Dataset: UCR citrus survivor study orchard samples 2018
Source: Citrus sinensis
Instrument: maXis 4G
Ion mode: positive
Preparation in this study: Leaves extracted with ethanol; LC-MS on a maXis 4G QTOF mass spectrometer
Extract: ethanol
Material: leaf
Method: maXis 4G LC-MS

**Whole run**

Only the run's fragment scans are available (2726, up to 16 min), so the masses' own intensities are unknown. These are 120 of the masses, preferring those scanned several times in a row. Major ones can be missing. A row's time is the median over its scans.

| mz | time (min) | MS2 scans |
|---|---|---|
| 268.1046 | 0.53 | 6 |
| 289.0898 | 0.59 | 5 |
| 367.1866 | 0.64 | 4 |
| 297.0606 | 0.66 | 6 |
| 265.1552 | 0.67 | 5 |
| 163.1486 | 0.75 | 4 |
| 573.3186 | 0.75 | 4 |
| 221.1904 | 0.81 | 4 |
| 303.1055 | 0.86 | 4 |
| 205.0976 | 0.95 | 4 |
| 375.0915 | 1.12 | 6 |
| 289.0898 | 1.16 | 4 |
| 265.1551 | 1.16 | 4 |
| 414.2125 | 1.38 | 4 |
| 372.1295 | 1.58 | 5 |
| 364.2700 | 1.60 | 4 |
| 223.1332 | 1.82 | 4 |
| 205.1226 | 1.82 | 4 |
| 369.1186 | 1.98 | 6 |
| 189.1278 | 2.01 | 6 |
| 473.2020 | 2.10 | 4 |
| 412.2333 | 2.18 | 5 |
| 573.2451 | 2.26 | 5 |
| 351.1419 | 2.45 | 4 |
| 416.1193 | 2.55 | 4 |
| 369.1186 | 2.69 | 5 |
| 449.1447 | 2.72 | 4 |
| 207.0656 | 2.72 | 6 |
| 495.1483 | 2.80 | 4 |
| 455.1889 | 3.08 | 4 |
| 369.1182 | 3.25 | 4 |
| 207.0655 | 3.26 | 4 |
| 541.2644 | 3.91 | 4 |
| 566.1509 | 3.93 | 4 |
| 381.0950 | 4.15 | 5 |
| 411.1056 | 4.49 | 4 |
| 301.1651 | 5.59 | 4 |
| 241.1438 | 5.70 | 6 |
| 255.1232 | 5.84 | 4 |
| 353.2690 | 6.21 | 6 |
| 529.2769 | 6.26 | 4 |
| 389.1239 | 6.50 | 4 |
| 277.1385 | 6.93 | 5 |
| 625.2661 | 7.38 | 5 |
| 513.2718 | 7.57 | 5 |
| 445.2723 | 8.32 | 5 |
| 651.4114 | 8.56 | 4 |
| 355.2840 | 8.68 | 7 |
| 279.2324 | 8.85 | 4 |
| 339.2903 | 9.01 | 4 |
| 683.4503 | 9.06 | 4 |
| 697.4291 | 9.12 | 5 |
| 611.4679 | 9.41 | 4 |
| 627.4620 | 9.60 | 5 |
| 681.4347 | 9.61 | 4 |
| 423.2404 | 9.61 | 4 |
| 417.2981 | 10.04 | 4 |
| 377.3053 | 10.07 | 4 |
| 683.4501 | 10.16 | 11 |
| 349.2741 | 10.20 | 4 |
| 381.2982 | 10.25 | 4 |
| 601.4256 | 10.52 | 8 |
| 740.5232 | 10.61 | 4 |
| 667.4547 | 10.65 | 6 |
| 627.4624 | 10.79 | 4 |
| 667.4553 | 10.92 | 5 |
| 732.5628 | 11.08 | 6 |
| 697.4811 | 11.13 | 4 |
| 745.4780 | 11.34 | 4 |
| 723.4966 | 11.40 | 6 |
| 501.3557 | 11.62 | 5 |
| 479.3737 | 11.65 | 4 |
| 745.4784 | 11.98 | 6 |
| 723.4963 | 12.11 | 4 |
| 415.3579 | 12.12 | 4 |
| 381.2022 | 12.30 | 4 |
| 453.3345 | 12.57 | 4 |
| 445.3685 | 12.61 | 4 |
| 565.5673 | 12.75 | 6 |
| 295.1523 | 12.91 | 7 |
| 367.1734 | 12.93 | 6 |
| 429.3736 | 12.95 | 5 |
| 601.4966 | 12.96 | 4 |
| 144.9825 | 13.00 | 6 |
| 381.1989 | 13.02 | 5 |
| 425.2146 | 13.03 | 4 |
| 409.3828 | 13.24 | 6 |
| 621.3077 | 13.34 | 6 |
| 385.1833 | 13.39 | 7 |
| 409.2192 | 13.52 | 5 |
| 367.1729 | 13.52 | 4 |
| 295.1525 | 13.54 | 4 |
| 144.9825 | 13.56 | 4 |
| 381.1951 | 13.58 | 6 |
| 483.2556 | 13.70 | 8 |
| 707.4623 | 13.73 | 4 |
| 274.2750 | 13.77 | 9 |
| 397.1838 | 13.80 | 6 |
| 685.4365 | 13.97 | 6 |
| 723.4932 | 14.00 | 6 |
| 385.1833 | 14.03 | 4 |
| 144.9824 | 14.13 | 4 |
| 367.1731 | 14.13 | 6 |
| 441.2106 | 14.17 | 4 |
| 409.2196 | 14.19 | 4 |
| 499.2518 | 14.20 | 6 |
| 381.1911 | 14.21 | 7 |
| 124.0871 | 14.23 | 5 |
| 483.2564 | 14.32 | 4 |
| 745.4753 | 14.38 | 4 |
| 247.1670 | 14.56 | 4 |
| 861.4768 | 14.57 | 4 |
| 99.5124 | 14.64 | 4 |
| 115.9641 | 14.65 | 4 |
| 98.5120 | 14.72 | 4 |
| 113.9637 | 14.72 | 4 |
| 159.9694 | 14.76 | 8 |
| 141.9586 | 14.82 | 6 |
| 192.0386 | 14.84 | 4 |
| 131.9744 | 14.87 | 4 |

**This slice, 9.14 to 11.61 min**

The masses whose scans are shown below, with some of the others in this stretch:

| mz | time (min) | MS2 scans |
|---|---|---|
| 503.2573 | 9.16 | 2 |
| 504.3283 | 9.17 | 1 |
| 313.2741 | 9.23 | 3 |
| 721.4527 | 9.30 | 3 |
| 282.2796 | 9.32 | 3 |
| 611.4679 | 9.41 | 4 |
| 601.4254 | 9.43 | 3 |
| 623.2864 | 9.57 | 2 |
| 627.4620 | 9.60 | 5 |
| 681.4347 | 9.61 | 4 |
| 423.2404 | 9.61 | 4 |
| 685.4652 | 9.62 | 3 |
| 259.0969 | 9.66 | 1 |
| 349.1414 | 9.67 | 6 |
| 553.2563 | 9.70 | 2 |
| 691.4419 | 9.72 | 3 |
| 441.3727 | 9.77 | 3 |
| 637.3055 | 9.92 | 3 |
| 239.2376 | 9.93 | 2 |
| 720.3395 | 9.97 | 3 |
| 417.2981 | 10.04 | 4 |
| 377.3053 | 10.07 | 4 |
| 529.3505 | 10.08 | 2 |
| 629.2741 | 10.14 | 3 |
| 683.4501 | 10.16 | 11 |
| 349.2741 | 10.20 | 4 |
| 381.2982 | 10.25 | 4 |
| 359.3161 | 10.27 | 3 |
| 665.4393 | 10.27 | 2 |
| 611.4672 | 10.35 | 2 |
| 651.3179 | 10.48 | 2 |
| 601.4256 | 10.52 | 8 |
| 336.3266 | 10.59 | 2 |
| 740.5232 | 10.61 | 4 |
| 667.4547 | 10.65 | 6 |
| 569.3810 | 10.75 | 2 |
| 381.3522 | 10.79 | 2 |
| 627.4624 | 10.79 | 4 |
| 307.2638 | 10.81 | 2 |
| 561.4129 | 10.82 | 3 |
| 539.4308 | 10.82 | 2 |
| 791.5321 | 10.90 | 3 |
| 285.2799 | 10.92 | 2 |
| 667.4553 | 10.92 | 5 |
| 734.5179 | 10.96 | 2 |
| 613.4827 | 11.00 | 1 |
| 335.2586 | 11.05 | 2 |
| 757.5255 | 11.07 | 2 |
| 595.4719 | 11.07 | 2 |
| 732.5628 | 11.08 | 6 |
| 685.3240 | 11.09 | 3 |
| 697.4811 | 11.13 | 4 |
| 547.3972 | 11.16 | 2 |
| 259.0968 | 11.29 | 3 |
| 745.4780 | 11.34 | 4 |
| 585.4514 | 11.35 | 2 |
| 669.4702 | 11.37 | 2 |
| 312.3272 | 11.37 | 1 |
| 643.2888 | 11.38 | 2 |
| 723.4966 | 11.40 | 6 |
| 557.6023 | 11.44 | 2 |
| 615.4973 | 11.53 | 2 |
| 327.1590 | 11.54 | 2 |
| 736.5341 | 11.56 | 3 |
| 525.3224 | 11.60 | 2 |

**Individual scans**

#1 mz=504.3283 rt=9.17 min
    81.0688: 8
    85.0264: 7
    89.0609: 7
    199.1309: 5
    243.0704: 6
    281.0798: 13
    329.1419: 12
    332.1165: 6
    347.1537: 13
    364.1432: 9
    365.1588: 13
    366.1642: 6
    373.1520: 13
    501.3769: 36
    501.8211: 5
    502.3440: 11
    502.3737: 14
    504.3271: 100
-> No confident match or formula.

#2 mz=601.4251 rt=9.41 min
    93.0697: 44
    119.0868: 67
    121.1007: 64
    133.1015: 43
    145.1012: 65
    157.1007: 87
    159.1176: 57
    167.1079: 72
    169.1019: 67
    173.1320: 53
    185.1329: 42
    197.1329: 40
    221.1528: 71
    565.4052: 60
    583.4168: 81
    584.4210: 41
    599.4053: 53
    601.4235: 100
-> The ion is C40H57O4+. Estimated probability 1.00. Likely class: Prenol lipids.
Fragment ions: m/z 601.4235 precursor | m/z 584.4210 C40H56O3+• | m/z 583.4168 C40H55O3+ loss of H2O | m/z 565.4052 C40H53O2+ loss of 2 H2O | m/z 197.1329 C15H17+ | m/z 185.1329 C14H17+ | m/z 173.1320 C13H17+ | m/z 169.1019 C13H13+ | m/z 159.1176 C12H15+ | m/z 157.1007 C12H13+ | m/z 145.1012 C11H13+ | m/z 133.1015 C10H13+ | m/z 121.1007 C9H13+ | m/z 93.0697 C7H9+

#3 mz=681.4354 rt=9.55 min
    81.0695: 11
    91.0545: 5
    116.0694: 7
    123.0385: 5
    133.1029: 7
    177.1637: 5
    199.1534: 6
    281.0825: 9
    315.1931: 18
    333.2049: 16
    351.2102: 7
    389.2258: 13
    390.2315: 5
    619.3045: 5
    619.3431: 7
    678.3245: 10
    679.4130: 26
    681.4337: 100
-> Ion formula probably C39H62NaO8+. This scan alone may not settle the call.

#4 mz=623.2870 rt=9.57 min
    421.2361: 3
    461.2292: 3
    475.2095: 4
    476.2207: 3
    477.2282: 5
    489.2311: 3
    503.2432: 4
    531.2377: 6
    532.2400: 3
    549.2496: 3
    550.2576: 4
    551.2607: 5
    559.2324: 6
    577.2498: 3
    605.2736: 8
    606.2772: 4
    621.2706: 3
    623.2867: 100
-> Ion formula probably C36H39N4O6+. This scan alone may not settle the call. Estimated probability 0.88.
Fragment ions: m/z 623.2867 precursor | m/z 559.2324 C34H31N4O4+ | m/z 549.2496 C33H33N4O4+ loss of C3H6O2 | m/z 489.2311 C33H31NO3+• | m/z 475.2095 C27H29N3O5+• | m/z 421.2361 C25H31N3O3+•
Chance of each structure for C36H38N4O6 [M+H]+: COC(=O)CCC1=C(C)c2cc3[nH]c(cc4nc(cc5[nH]c(cc1n2)c(CCC(=O)OC)c5C)C(C1CO1)=C4C)c(C1CO1)c3C: 0.11 | COC(=O)CCC1=C(C)c2cc3[nH]c(cc4[nH]c(cc5nc(cc1n2)C(CCC(=O)OC)=C5C)c(C1CO1)c4C)c(C1CO1)c3C: 0.11 | COC(=O)CCc1c(C)c2cc3nc(cc4nc(cc5[nH]c(cc1[nH]2)c(CCC(=O)OC)c5C)C(CC=O)=C4C)C(CC=O)=C3C: 0.06 | something else: 0.72

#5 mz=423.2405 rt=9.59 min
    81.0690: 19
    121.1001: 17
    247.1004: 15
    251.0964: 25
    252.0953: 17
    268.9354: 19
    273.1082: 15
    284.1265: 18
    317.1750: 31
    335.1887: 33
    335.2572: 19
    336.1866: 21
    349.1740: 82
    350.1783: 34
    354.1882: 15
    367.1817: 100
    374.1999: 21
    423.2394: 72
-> Unassigned.

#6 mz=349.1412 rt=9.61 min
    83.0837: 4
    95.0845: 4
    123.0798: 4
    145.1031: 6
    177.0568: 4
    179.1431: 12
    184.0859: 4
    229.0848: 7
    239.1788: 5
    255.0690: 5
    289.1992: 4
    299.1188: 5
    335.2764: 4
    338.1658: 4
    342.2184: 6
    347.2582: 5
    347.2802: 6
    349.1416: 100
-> Ion formula probably C20H22NaO4+.

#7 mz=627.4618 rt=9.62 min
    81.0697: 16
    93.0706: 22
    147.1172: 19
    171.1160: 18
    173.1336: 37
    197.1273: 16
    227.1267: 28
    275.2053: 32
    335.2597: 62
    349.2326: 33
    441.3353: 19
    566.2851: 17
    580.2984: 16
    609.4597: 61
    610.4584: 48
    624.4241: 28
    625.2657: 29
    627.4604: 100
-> Ion formula probably C39H63O6+.

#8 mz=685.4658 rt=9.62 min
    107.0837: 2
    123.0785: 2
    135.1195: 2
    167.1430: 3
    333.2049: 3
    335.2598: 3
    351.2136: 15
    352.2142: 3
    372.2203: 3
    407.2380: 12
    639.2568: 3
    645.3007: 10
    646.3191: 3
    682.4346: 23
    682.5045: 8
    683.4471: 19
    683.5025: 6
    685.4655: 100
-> Ion formula probably C39H66NaO8+.

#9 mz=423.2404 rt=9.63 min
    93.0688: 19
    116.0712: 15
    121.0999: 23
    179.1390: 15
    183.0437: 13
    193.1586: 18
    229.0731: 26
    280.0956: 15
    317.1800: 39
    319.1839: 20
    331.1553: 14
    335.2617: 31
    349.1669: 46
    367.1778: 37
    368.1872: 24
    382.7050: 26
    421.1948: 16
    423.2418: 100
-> Mass differences fit C4H8 to 367.1778. Small ions: 116.0712 C5H10NO2+.

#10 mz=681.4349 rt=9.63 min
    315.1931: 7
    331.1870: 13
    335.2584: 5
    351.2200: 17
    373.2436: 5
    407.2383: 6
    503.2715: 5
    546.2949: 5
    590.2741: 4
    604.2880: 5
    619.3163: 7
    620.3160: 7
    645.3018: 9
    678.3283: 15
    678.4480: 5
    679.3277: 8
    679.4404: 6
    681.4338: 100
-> Ion formula probably C39H62NaO8+. This scan alone may not settle the call.

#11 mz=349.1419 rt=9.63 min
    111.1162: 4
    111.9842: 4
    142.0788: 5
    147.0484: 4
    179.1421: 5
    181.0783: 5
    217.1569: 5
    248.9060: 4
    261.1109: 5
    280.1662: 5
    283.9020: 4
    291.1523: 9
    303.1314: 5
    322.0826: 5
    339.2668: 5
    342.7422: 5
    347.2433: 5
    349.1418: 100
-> Ion formula probably C20H22NaO4+. This scan alone may not settle the call.

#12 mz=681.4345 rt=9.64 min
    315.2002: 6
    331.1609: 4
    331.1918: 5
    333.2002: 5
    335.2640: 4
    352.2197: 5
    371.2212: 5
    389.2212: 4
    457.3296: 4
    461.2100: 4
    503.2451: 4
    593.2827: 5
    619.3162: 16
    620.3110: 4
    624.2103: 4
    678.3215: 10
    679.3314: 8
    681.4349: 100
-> Ion formula probably C39H62NaO8+. This scan alone may not settle the call.

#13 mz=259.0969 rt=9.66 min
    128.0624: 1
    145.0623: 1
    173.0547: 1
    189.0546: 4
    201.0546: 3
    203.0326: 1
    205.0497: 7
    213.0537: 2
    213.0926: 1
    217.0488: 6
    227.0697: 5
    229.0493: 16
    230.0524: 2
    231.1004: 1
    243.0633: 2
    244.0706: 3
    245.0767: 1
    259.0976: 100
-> Ion C15H15O4+, likely [M+H]+ of C15H14O4; structure open. Estimated probability 0.90. Likely class: Coumarins and derivatives.
Fragment ions: m/z 259.0976 precursor | m/z 229.0493 C13H9O4+ loss of C2H6 | m/z 227.0697 C14H11O3+ loss of CH4O | m/z 217.0488 C12H9O4+ loss of C3H6 | m/z 205.0497 C11H9O4+ loss of C4H6 | m/z 201.0546 C12H9O3+ loss of C3H6O | m/z 189.0546 C11H9O3+ loss of C4H6O
Chance of each structure for C15H14O4 [M+H]+: Xanthoxyletin, COc1c2c(cc3oc(=O)ccc13)OC(C)(C)C=C2: 0.24 | 5-Methoxyseselin, COc1cc2c(c3oc(=O)ccc13)C=CC(C)(C)O2: 0.07 | something else: 0.69

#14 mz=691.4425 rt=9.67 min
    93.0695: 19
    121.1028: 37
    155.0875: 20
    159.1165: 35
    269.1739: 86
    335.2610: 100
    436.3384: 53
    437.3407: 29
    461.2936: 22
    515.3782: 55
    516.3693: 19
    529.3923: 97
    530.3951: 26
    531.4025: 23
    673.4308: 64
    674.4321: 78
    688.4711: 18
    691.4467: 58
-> Mass differences fit H2O to 673.4308. Small ions: 159.1165 C12H15+, 93.0695 C7H9+.

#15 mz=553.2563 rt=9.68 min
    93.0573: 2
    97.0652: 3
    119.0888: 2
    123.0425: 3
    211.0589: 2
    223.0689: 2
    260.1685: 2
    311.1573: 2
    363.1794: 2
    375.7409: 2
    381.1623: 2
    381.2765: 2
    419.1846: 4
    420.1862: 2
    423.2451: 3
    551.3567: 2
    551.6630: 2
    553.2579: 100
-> Ion formula probably C29H34F4N4NaO+. This ion alone may not settle the call. Estimated probability 0.68.
Fragment ions: m/z 553.2579 precursor | m/z 423.2451 C24H32F2N3Na+• | m/z 420.1862 C23H25F2N3NaO+ | m/z 381.1623 C25H23FNaO+ | m/z 260.1685 C16H21FN2+• | m/z 223.0689 C11H9F2N2O+ | m/z 211.0589 C9H8N4NaO+ | m/z 123.0425 C5H6F3+ | m/z 97.0652 C6H9O+

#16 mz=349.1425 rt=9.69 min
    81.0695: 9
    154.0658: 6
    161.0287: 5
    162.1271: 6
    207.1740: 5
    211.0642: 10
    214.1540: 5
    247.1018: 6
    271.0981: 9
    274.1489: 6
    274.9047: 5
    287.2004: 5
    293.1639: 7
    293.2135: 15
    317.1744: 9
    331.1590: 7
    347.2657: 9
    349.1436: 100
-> Small ions: 154.0658 C11H8N+, 81.0695 C6H9+.

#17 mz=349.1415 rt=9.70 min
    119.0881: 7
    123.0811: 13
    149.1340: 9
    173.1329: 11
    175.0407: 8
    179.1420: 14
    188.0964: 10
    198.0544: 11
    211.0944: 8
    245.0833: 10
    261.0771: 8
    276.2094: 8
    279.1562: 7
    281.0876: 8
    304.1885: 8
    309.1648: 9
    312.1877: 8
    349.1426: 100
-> Ion formula probably C20H22NaO4+. This scan alone may not settle the call.

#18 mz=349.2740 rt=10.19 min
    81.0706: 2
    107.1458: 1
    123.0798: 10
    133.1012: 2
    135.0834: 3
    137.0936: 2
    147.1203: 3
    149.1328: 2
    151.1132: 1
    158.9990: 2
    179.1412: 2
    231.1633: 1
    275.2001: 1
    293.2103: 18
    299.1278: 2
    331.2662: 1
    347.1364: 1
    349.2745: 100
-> The ion is C22H37O3+. Estimated probability 0.98.
Fragment ions: m/z 349.2745 precursor | m/z 293.2103 C18H29O3+ loss of C4H8 | m/z 275.2001 C18H27O2+ loss of C4H10O | m/z 149.1328 C11H17+ | m/z 133.1012 C10H13+ | m/z 123.0798 C8H11O+ | m/z 81.0706 C6H9+
Chance of each structure for C22H36O3 [M+H]+: CCCC=Cc1oc(CCCCCCCCCCC(=O)O)c(C)c1C: 0.15 | CC(=O)CC1=CCCC2C1(C)CCC(C)C2(C)CCC(C)CC(=O)O: 0.06 | CC(=O)CCC1C(=O)CCC2CC3(C)C(CCC3OC(C)(C)C)CC21: 0.05 | 12,15-Epoxy-13,14-dimethyleicosa-10,12,14-trienoic acid, CCCCCc1oc(C=CCCCCCCCCC(=O)O)c(C)c1C: 0.04 | something else: 0.70

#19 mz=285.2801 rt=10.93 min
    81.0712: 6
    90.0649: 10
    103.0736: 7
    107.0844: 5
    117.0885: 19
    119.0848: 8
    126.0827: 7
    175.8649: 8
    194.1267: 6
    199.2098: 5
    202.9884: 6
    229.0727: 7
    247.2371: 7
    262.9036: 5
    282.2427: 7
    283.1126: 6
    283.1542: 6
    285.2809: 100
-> Unassigned.

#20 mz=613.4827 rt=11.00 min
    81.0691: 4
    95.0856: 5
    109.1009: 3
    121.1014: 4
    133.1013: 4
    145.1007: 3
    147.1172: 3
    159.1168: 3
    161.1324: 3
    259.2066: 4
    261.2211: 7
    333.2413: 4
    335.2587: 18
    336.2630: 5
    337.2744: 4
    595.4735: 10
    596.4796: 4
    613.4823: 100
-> The ion is C39H65O5+. Estimated probability 1.00. Likely class: Glycerolipids.
Fragment ions: m/z 613.4823 precursor | m/z 595.4735 C39H63O4+ loss of H2O | m/z 337.2744 C21H37O3+ | m/z 335.2587 C21H35O3+ | m/z 261.2211 C18H29O+ | m/z 259.2066 C18H27O+ | m/z 161.1324 C12H17+ | m/z 159.1168 C12H15+ | m/z 147.1172 C11H15+ | m/z 145.1007 C11H13+ | m/z 133.1013 C10H13+ | m/z 121.1014 C9H13+ | m/z 109.1009 C8H13+ | m/z 95.0856 C7H11+ | m/z 81.0691 C6H9+

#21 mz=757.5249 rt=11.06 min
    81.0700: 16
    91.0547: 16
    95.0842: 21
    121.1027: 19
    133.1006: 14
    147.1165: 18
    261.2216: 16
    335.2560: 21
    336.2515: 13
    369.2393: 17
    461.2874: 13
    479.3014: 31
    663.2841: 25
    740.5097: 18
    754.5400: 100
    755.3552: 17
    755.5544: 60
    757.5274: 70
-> Ion formula probably C45H73O9+.

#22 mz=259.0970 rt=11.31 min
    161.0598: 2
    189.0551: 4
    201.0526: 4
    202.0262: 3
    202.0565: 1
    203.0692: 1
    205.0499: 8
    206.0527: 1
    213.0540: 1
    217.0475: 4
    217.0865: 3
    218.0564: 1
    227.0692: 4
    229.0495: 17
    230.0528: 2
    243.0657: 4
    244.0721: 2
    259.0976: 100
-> Ion C15H15O4+, likely [M+H]+ of C15H14O4; structure open. Estimated probability 0.90. Likely class: Coumarins and derivatives.
Fragment ions: m/z 259.0976 precursor | m/z 243.0657 C14H11O4+ loss of CH4 | m/z 229.0495 C13H9O4+ loss of C2H6 | m/z 217.0865 C13H13O3+ loss of C2H2O | m/z 213.0540 C13H9O3+ loss of C2H6O | m/z 205.0499 C11H9O4+ loss of C4H6 | m/z 202.0262 C11H6O4+• | m/z 189.0551 C11H9O3+ loss of C4H6O | m/z 161.0598 C10H9O2+ loss of C5H6O2
Chance of each structure for C15H14O4 [M+H]+: Xanthoxyletin, COc1c2c(cc3oc(=O)ccc13)OC(C)(C)C=C2: 0.24 | 5-Methoxyseselin, COc1cc2c(c3oc(=O)ccc13)C=CC(C)(C)O2: 0.07 | something else: 0.69

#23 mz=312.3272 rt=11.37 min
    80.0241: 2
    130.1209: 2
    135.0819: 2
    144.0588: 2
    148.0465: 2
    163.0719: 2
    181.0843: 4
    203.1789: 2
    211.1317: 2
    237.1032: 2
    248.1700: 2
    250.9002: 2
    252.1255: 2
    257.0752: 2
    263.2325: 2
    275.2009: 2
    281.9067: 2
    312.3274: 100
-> Ion formula probably C20H42NO+. This scan alone may not settle the call.

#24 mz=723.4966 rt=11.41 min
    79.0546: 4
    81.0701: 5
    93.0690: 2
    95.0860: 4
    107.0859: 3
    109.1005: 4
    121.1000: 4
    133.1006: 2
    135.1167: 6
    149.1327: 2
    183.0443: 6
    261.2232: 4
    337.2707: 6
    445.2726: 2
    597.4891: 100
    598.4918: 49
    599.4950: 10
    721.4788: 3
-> Ion C41H72O8P+, likely [M+H]+ of C41H71O8P; structure open. Estimated probability 0.97.
Fragment ions: m/z 597.4891 C39H65O4+ | m/z 183.0443 C12H7O2+ | m/z 135.1167 C10H15+ | m/z 95.0860 C7H11+ | m/z 81.0701 C6H9+
Chance of each structure for C41H71O8P [M+H]+: CCC=CCC=CCC=CCCCCCCCC(=O)OC(COC(=O)CCCCCCCC=CCC=CCCCCC)COP(=O)(O)OCC: 0.47 | something else: 0.53

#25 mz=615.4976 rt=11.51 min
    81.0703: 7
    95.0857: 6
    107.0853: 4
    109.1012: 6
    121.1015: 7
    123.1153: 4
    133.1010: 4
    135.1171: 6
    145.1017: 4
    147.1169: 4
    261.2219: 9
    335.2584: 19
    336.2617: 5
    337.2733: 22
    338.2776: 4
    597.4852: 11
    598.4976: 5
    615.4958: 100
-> Ion formula probably C39H67O5+.
Fragment ions: m/z 615.4958 precursor | m/z 598.4976 C39H66O4+• | m/z 337.2733 C21H37O3+ | m/z 335.2584 C21H35O3+ | m/z 261.2219 C18H29O+ | m/z 147.1169 C11H15+ | m/z 145.1017 C11H13+ | m/z 135.1171 C10H15+ | m/z 133.1010 C10H13+ | m/z 121.1015 C9H13+ | m/z 109.1012 C8H13+ | m/z 107.0853 C8H11+ | m/z 95.0857 C7H11+ | m/z 81.0703 C6H9+

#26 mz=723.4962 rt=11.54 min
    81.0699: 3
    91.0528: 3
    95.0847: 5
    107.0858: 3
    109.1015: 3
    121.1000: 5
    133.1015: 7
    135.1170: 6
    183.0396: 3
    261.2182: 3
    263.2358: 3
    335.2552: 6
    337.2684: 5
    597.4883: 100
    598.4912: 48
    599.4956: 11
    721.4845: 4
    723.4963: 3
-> Ion C41H72O8P+, likely [M+H]+ of C41H71O8P; structure open. Estimated probability 0.97.
Fragment ions: m/z 723.4963 precursor | m/z 135.1170 C10H15+ | m/z 133.1015 C10H13+ | m/z 95.0847 C7H11+
Chance of each structure for C41H71O8P [M+H]+: CCC=CCC=CCC=CCCCCCCCC(=O)OC(COC(=O)CCCCCCCC=CCC=CCCCCC)COP(=O)(O)OCC: 0.47 | something else: 0.53

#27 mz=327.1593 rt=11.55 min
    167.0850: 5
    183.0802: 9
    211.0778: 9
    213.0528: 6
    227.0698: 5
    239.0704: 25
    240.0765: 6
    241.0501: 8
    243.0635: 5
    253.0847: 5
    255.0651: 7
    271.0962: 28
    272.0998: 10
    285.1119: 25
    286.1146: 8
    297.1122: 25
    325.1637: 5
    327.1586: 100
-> Ion C20H23O4+, likely [M+H]+ of C20H22O4; structure open. Estimated probability 0.96.
Fragment ions: m/z 327.1586 precursor | m/z 297.1122 C18H17O4+ loss of C2H6 | m/z 285.1119 C17H17O4+ loss of C3H6 | m/z 271.0962 C16H15O4+ loss of C4H8 | m/z 255.0651 C15H11O4+ loss of C5H12 | m/z 241.0501 C14H9O4+ loss of C6H14 | m/z 239.0704 C15H11O3+ loss of C5H12O | m/z 227.0698 C14H11O3+ | m/z 183.0802 C13H11O+ | m/z 167.0850 C13H11+
Chance of each structure for C20H22O4 [M+H]+: Dentatin, C=CC(C)(C)c1c2c(c(OC)c3ccc(=O)oc13)C=CC(C)(C)O2: 0.29 | C=CC(C)(C)c1c(OC)c2c(c3ccc(=O)oc13)OC(C)(C)C=C2: 0.17 | something else: 0.54

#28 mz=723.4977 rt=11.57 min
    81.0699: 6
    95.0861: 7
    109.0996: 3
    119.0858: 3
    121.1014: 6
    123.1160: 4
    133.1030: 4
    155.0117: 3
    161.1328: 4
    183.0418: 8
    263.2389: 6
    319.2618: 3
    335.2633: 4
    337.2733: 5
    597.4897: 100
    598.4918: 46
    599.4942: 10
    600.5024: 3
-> Ion C41H72O8P+, likely [M+H]+ of C41H71O8P; structure open. Estimated probability 0.97.
Fragment ions: m/z 597.4897 C39H65O4+ | m/z 337.2733 C21H37O3+ | m/z 183.0418 C5H12O5P+ | m/z 161.1328 C12H17+ | m/z 121.1014 C9H13+ | m/z 95.0861 C7H11+ | m/z 81.0699 C6H9+
Chance of each structure for C41H71O8P [M+H]+: CCC=CCC=CCC=CCCCCCCCC(=O)OC(COC(=O)CCCCCCCC=CCC=CCCCCC)COP(=O)(O)OCC: 0.47 | something else: 0.53

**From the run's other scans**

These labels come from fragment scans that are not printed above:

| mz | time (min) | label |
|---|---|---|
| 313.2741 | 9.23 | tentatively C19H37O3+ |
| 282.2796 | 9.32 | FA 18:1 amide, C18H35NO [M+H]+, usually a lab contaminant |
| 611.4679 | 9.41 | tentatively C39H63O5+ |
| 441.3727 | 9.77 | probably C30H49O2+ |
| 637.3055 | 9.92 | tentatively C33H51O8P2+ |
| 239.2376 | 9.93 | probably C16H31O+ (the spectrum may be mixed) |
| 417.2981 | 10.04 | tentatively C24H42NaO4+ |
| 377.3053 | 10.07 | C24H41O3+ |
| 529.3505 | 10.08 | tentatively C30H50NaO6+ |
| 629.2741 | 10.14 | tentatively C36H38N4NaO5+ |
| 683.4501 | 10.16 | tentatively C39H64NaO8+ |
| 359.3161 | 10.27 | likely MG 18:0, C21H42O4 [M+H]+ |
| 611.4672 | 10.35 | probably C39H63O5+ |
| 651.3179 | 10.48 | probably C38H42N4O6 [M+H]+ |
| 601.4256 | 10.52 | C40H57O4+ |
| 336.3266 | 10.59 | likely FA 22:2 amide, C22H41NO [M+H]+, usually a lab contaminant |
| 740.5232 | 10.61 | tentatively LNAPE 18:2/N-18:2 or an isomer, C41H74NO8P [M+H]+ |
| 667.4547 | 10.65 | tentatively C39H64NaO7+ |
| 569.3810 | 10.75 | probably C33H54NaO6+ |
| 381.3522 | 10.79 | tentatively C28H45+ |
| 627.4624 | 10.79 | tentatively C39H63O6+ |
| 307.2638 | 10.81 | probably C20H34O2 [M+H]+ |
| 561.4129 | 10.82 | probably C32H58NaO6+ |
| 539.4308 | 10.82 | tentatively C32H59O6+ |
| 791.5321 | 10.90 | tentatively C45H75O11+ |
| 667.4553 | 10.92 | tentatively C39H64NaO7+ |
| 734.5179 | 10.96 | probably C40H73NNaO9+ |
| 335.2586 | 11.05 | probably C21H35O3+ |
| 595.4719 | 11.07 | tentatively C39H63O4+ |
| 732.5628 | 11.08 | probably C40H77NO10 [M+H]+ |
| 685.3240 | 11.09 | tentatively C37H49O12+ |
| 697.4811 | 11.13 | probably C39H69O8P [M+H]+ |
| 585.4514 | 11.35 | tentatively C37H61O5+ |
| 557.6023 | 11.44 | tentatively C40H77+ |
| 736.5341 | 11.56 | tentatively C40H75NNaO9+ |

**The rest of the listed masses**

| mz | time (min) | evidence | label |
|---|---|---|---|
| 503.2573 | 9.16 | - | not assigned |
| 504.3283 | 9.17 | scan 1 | not assigned |
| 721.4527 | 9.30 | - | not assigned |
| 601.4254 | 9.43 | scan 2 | C40H57O4+ |
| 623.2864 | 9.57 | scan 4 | tentatively C36H39N4O6+ |
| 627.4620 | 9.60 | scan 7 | tentatively C39H63O6+ |
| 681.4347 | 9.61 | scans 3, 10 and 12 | tentatively C39H62NaO8+ |
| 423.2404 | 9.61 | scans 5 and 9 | not assigned |
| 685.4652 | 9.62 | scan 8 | tentatively C39H66NaO8+ |
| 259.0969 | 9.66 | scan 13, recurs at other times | probably C15H14O4 [M+H]+ (perhaps background, or a peak's tail) |
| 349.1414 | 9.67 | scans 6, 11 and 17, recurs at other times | tentatively C20H22NaO4+ (perhaps background, or a peak's tail) |
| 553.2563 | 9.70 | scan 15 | tentatively C29H34F4N4NaO+ |
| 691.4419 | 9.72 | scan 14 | not assigned |
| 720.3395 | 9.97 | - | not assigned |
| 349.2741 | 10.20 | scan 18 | C22H37O3+ |
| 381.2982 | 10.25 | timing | probably [M+Na]+ of the molecule that gives 359.3161 (likely MG 18:0) |
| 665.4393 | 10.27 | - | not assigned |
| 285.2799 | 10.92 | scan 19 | not assigned |
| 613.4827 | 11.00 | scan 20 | C39H65O5+ |
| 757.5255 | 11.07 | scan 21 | tentatively C45H73O9+ |
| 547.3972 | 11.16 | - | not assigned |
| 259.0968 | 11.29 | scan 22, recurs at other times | probably C15H14O4 [M+H]+ (perhaps background, or a peak's tail) |
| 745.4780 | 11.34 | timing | probably [M+Na]+ of the molecule that gives 723.4966 (C41H71O8P) |
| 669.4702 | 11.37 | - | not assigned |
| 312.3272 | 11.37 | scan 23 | tentatively C20H42NO+ |
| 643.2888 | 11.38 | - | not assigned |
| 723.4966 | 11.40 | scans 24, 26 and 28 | probably C41H71O8P [M+H]+ |
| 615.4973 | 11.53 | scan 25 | tentatively C39H67O5+ |
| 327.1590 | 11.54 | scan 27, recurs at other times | probably C20H22O4 [M+H]+ (perhaps background, or a peak's tail) |
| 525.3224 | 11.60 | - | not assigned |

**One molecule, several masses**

- At 10.27 min, 2 masses probably come from one molecule, likely MG 18:0 (C21H42O4): 359.3161 [M+H]+ and 381.2982 [M+Na]+.
- At 11.40 min, 2 masses probably come from one molecule, C41H71O8P: 723.4966 [M+H]+ and 745.4780 [M+Na]+.